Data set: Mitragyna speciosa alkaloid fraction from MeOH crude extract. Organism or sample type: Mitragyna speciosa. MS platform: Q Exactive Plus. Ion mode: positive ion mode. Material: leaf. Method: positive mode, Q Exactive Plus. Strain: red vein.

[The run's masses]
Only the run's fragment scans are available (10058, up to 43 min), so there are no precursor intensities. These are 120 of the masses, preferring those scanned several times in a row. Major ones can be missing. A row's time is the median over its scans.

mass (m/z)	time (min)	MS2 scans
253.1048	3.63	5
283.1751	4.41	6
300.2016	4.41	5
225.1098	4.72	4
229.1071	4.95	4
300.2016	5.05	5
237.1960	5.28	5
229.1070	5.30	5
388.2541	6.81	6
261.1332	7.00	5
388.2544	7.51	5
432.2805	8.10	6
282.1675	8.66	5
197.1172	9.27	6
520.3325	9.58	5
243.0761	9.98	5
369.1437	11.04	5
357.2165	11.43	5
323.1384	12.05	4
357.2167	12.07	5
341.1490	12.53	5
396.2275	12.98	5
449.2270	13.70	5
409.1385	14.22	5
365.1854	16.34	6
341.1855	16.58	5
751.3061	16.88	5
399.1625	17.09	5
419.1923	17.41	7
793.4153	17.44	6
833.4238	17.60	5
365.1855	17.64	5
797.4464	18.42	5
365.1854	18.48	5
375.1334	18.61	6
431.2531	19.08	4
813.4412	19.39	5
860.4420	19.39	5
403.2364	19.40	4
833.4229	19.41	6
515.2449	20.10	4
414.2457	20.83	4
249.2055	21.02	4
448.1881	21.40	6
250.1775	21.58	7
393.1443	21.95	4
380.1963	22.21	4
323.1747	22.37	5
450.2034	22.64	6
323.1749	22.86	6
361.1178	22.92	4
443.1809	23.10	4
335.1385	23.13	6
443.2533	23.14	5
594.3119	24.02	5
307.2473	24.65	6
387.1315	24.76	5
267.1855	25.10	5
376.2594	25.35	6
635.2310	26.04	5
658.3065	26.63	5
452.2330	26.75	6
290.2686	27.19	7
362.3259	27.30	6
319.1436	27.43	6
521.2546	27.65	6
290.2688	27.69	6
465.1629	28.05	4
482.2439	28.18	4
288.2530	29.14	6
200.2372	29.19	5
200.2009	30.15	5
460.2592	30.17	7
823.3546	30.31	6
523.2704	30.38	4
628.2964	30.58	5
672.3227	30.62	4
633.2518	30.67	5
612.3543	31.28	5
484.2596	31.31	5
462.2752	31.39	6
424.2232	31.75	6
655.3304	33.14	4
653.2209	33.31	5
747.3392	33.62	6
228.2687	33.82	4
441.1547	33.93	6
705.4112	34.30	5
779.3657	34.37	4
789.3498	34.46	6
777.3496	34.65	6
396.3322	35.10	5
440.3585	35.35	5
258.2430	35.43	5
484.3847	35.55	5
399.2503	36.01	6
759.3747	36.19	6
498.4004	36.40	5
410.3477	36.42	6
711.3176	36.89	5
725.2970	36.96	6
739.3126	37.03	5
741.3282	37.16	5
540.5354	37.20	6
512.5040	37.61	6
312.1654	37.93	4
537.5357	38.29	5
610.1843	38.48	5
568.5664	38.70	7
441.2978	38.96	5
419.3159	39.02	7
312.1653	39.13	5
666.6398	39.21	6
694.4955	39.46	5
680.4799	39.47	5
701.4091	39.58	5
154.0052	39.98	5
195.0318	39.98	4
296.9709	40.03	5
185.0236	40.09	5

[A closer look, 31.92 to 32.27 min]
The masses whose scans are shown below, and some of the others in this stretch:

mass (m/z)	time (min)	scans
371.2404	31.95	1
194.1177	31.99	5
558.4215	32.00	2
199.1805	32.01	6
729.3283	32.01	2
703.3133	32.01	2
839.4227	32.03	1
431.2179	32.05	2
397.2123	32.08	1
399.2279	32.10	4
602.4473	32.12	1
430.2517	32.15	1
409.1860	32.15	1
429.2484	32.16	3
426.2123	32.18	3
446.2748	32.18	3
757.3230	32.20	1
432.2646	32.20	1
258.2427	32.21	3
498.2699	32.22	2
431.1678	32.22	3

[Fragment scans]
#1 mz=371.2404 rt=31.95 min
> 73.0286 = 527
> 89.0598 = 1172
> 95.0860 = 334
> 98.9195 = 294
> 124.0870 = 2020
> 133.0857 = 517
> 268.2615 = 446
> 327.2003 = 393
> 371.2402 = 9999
Small ions: 95.0860 C7H11+, 89.0598 C4H9O2+, 73.0286 C3H5O2+. Commonly read as 89.0598 (polyethylene glycol unit), though other structures fit. No confident formula. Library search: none.

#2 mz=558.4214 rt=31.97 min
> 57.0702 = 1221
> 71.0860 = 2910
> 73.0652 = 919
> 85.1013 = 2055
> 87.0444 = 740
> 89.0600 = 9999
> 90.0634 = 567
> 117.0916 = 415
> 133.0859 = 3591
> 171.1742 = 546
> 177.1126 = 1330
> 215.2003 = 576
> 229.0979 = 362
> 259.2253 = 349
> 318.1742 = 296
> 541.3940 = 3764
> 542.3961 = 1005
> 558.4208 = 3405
Losses from the precursor: NH3 to 541.3940. Fragments: 541.3940 C27H57O10+, 133.0859 C6H13O3+, 89.0600 C4H9O2+, 71.0860 C5H11+. Tentatively CCCCCCCCCOCCOCCOCCOCCOCCOCCOCCOCCOCCO (C27H56O10, [M+NH4]+). Confidence 0.53. Class: Organooxygen compounds.
Ranked candidates for C27H56O10 [M+NH4]+: CCCCCCCCCOCCOCCOCCOCCOCCOCCOCCOCCOCCO, p=0.53; other, p=0.47

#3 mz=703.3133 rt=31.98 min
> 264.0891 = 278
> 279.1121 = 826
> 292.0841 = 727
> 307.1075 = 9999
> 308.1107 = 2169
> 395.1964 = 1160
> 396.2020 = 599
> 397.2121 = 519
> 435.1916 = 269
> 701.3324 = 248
Tentative formulas, best first: C38H44FN4O8+, score 0.84. Top candidate: [M+H]+ of C38H43FN4O8. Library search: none.

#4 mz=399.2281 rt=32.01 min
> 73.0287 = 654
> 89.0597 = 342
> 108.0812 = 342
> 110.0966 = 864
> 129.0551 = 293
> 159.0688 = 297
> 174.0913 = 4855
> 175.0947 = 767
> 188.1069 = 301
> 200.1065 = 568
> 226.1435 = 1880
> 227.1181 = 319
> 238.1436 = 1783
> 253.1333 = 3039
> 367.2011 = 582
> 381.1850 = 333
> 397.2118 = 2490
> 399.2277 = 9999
Losses from the precursor: CH4O to 367.2011. Assigned ions: 253.1333 C16H17N2O+, 174.0913 C11H12NO+. Likely Mitragynine, CCC1CN2CCc3c([nH]c4cccc(OC)c34)C2CC1C(=COC)C(=O)OC or a close isomer (C23H30N2O4, [M+H]+). Confidence 0.78.

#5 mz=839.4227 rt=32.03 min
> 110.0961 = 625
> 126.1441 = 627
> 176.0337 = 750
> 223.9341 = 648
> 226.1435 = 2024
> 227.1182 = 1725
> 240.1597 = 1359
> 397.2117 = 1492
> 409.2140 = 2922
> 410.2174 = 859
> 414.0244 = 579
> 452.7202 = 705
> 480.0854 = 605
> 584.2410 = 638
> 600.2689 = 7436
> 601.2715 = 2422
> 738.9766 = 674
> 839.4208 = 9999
Small ions: 110.0961 C7H12N+. No confident formula. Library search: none.

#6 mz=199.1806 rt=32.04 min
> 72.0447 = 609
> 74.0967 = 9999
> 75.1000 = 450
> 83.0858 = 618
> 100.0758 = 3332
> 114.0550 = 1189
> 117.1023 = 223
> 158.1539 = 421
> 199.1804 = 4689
Fragments: 100.0758 C5H10NO+, 83.0858 C6H11+, 74.0967 C4H12N+, 72.0447 C3H6NO+. Likely formula C11H22N2O ([M+H]+, ion C11H23N2O+). Confidence 0.94. Class: Organic carbonic acids and derivatives.
Ranked candidates for C11H22N2O [M+H]+: 3-cyclohexyl-1,1-diethylurea, CCN(CC)C(=O)NC1CCCCC1, p=0.20; other, p=0.80

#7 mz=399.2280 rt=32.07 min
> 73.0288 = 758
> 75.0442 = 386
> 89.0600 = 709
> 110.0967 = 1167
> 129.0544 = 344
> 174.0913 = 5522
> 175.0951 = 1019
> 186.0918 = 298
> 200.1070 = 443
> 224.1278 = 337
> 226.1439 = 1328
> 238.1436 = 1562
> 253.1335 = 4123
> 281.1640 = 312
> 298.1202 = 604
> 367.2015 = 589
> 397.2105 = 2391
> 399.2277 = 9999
Fragments: 367.2015 C22H27N2O3+, 238.1436 C13H20NO3+, 226.1439 C12H20NO3+, 200.1070 C13H14NO+, 174.0913 C11H12NO+, 110.0967 C7H12N+. C23H30N2O4, [M+H]+: Mitragynine or an isomer (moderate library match). CCC1CN2CCc3c([nH]c4cccc(OC)c34)C2CC1C(=COC)C(=O)OC. Class: Alkaloids and derivatives > Corynanthean-type alkaloids.

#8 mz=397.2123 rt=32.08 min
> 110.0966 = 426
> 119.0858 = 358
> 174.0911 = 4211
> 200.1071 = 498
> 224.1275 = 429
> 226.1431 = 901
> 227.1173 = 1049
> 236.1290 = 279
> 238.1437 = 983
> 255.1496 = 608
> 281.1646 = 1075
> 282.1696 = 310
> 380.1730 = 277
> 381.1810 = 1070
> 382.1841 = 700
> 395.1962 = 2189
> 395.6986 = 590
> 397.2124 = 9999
Peaks explained: 281.1646 C18H21N2O+, 174.0911 C11H12NO+. Likely formula C23H28N2O4 ([M+H]+, ion C23H29N2O4+). Confidence 0.95.
Ranked candidates: Paynantheine, C=CC1CN2CCc3c([nH]c4cccc(OC)c34)C2CC1C(=COC)C(=O)OC as [M+H]+, p=0.08; 7-Hydroxymitragynine, CCC1CN2CCC3(O)C(=Nc4cccc(OC)c43)C2CC1C(=COC)C(=O)OC as [M+H-H2O]+, p=0.08; other, p=0.84

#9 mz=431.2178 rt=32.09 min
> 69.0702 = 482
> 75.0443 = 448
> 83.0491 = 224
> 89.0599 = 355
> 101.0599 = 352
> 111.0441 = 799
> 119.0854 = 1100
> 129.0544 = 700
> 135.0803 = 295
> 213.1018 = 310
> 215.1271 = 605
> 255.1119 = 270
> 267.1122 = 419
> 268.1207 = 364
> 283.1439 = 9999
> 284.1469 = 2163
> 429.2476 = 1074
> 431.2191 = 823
Small ions: 119.0854 C9H11+. Tentative formulas, best first: C23H31N2O6+, score 0.30. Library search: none.

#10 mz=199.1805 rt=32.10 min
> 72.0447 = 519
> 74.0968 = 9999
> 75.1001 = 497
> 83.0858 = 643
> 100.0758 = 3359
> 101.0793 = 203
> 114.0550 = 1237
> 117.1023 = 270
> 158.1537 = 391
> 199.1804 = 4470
Likely formula C11H22N2O ([M+H]+, ion C11H23N2O+). Confidence 0.95. Class: Organic carbonic acids and derivatives.
Ranked candidates for C11H22N2O [M+H]+: 3-cyclohexyl-1,1-diethylurea, CCN(CC)C(=O)NC1CCCCC1, p=0.20; other, p=0.80

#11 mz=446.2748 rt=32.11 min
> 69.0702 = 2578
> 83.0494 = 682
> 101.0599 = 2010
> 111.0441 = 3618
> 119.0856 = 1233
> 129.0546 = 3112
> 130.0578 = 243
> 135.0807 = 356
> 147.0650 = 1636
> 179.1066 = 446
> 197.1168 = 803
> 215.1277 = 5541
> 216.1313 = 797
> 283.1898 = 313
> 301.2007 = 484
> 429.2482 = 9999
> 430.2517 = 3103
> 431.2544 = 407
Peaks explained: 429.2482 C22H37O8+, 215.1277 C11H19O4+, 129.0546 C6H9O3+, 111.0441 C6H7O2+. The ion is C22H40NO8+. Confidence 1.00.

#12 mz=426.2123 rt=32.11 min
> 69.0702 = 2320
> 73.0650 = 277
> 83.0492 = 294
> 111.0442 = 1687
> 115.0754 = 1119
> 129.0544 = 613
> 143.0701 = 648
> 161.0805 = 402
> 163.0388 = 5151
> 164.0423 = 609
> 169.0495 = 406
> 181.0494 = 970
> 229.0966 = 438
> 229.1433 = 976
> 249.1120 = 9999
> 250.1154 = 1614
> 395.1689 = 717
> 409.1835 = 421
Peaks explained: 249.1120 C14H17O4+, 163.0388 C9H7O3+, 111.0442 C6H7O2+, 69.0702 C5H9+. Likely formula C21H28O8 ([M+NH4]+, ion C21H32NO8+). Confidence 0.97.

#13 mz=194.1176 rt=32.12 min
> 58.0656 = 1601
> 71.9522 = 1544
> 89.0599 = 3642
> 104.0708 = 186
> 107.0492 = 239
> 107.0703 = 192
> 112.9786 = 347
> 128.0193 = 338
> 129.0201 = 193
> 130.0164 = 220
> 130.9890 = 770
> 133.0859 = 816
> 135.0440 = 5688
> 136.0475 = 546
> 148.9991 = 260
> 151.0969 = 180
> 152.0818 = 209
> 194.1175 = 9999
Fragments: 135.0440 C8H7O2+, 107.0492 C7H7O+, 58.0656 C3H8N+. The ion is C11H16NO2+. Confidence 1.00.
Ranked candidates for C11H16NO2 [M]+: (4-carboxyphenyl)methyl-trimethylazanium, C[N+](C)(C)Cc1ccc(C(=O)O)cc1, p=0.23; other, p=0.77

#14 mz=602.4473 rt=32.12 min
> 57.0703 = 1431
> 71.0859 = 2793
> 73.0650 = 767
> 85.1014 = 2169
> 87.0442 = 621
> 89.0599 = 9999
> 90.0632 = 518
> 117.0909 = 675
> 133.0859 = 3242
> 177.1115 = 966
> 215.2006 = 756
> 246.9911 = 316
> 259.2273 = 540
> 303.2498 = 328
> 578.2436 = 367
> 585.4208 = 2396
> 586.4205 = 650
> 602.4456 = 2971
Losses from the precursor: NH3 to 585.4208. Peaks explained: 133.0859 C6H13O3+, 89.0599 C4H9O2+. Tentatively CCCCCCCCCOCCOCCOCCOCCOCCOCCOCCOCCOCCOCCO (C29H60O11, [M+NH4]+). Confidence 0.59. Class: Organooxygen compounds.
Ranked candidates for C29H60O11 [M+NH4]+: CCCCCCCCCOCCOCCOCCOCCOCCOCCOCCOCCOCCOCCO, p=0.59; other, p=0.41

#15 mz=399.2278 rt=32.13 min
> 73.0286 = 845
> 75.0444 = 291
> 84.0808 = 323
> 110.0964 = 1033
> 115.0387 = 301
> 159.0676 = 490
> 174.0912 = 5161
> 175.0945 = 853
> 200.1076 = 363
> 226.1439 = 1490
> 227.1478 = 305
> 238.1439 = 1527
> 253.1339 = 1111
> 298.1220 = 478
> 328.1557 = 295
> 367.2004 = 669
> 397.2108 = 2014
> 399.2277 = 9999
Fragments: 238.1439 C13H20NO3+, 226.1439 C12H20NO3+, 174.0912 C11H12NO+. Formula C23H30N2O4, ion [M+H]+. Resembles Mitragynine (CCC1CN2CCc3c([nH]c4cccc(OC)c34)C2CC1C(=COC)C(=O)OC) but not peak for peak; possibly an isomer. Class: Alkaloids and derivatives > Corynanthean-type alkaloids.

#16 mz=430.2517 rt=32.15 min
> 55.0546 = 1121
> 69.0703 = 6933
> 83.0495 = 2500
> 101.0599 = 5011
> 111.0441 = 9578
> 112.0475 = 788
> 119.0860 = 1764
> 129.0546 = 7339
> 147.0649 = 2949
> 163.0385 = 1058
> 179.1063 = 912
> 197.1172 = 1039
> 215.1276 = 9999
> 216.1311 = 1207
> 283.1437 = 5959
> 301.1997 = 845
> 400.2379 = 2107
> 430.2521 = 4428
Tentatively CC1(C)COC(=O)CCCCC(=O)OCC(C)(C)COC(=O)CCCCC(=O)OC1 (C22H36O8, [M+H]+). The selected precursor is its M+1 isotope peak. Confidence 0.55.

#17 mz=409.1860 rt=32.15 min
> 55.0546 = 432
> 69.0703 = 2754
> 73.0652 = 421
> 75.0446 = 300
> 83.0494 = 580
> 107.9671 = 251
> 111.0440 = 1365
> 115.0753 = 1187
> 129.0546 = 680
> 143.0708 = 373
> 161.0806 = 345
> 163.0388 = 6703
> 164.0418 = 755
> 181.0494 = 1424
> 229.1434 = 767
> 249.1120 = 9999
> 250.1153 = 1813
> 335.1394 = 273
Appears at about the same time as scan 12, and the two masses fit one molecule, C21H28O8, as [M+NH4]+ there and [M+H]+ here. That would make the ion C21H29O8+.

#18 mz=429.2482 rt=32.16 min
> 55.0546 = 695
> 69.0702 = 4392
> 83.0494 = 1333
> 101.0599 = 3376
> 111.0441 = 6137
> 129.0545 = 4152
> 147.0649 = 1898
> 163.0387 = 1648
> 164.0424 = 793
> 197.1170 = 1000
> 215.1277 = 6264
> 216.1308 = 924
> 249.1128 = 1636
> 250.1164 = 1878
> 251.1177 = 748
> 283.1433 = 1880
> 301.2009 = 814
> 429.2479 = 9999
Peaks explained: 215.1277 C11H19O4+, 111.0441 C6H7O2+. The ion is C22H37O8+. Confidence 0.99.

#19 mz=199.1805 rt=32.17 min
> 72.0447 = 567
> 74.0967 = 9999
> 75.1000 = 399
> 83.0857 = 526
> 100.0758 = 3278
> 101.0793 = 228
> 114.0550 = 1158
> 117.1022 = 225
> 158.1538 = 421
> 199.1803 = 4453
Fragment formulas: 100.0758 C5H10NO+, 74.0967 C4H12N+. Likely formula C11H22N2O ([M+H]+, ion C11H23N2O+). Confidence 0.95. Class: Organic carbonic acids and derivatives.
Ranked candidates for C11H22N2O [M+H]+: 3-cyclohexyl-1,1-diethylurea, CCN(CC)C(=O)NC1CCCCC1, p=0.20; other, p=0.80

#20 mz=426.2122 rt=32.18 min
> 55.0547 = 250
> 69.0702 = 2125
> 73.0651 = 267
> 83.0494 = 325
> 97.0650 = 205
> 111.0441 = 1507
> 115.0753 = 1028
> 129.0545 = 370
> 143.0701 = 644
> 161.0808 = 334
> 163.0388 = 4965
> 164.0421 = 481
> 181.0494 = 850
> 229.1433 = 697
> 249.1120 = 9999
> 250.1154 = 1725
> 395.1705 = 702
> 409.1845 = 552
Fragments: 249.1120 C14H17O4+, 181.0494 C9H9O4+, 163.0388 C9H7O3+, 115.0753 C6H11O2+, 111.0441 C6H7O2+, 69.0702 C5H9+. Likely formula C21H28O8 ([M+NH4]+, ion C21H32NO8+). Confidence 0.97.

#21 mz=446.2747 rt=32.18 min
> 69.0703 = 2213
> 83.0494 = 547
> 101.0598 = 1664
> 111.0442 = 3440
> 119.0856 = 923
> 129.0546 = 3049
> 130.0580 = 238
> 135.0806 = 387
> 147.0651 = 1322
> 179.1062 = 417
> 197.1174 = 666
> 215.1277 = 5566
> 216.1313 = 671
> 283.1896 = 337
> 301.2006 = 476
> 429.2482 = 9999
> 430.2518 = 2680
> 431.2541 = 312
Peaks explained: 429.2482 C22H37O8+, 215.1277 C11H19O4+. The ion is C22H40NO8+. Confidence 1.00.

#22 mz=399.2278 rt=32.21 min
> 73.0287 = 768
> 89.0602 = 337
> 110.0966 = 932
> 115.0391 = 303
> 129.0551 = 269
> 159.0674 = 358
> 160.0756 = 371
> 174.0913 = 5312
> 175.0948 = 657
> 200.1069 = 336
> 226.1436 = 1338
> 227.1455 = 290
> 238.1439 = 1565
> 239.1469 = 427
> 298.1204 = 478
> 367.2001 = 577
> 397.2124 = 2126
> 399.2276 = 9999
Assigned ions: 238.1439 C13H20NO3+, 174.0913 C11H12NO+. Formula C23H30N2O4, ion [M+H]+. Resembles Mitragynine (CCC1CN2CCc3c([nH]c4cccc(OC)c34)C2CC1C(=COC)C(=O)OC) but not peak for peak; possibly an isomer. Compound class: Alkaloids and derivatives > Corynanthean-type alkaloids.

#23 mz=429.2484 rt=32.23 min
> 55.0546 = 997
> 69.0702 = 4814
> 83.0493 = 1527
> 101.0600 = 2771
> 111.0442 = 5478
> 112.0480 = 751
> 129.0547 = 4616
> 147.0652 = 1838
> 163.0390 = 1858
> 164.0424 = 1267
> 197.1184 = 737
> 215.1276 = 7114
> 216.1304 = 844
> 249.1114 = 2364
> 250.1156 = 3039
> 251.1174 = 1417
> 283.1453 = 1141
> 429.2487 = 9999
Peaks explained: 215.1276 C11H19O4+, 111.0442 C6H7O2+. The ion is C22H37O8+. Confidence 0.99.

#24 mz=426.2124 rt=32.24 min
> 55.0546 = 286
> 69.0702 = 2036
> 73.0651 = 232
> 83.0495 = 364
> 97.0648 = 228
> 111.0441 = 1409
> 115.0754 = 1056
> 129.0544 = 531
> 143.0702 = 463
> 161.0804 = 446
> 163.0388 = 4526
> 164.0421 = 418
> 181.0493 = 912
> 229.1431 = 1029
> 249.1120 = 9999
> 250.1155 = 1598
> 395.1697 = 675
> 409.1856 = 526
Peaks explained: 249.1120 C14H17O4+, 163.0388 C9H7O3+, 69.0702 C5H9+. Likely formula C21H28O8 ([M+NH4]+, ion C21H32NO8+). Confidence 0.97.

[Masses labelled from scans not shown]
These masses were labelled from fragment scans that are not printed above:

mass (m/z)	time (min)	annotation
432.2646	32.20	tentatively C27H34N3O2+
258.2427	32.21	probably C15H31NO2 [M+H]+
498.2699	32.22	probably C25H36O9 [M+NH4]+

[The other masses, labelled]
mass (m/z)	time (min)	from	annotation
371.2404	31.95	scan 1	not assigned
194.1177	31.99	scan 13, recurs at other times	C11H16NO2+ (perhaps background, or a peak's tail)
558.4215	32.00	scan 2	tentatively CCCCCCCCCOCCOCCOCCOCCOCCOCCOCCOCCOCCO, C27H56O10 [M+NH4]+, usually a lab contaminant
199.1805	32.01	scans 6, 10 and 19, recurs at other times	probably C11H22N2O [M+H]+ (perhaps background, or a peak's tail)
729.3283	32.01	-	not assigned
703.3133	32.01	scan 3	not assigned
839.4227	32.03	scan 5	not assigned
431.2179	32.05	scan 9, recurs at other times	not assigned (perhaps background, or a peak's tail)
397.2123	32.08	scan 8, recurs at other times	probably C23H28N2O4 [M+H]+ (perhaps background, or a peak's tail)
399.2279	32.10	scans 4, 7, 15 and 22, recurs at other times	likely Mitragynine or an isomer, C23H30N2O4 [M+H]+ (perhaps background, or a peak's tail)
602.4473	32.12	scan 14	tentatively CCCCCCCCCOCCOCCOCCOCCOCCOCCOCCOCCOCCOCCO, C29H60O11 [M+NH4]+, usually a lab contaminant
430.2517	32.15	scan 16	perhaps an isotope peak of C22H37O8+
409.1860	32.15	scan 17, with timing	probably [M+H]+ of the molecule that gives 426.2123 (C21H28O8)
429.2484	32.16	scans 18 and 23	C22H37O8+
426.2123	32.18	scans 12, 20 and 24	probably C21H28O8 [M+NH4]+
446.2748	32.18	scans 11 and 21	C22H40NO8+
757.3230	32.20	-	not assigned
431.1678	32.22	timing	probably [M+Na]+ of the molecule that gives 426.2123 (C21H28O8)

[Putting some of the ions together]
- At 32.18 min, 3 masses probably come from one molecule, C21H28O8: 426.2123 [M+NH4]+, 409.1860 [M+H]+ and 431.1678 [M+Na]+.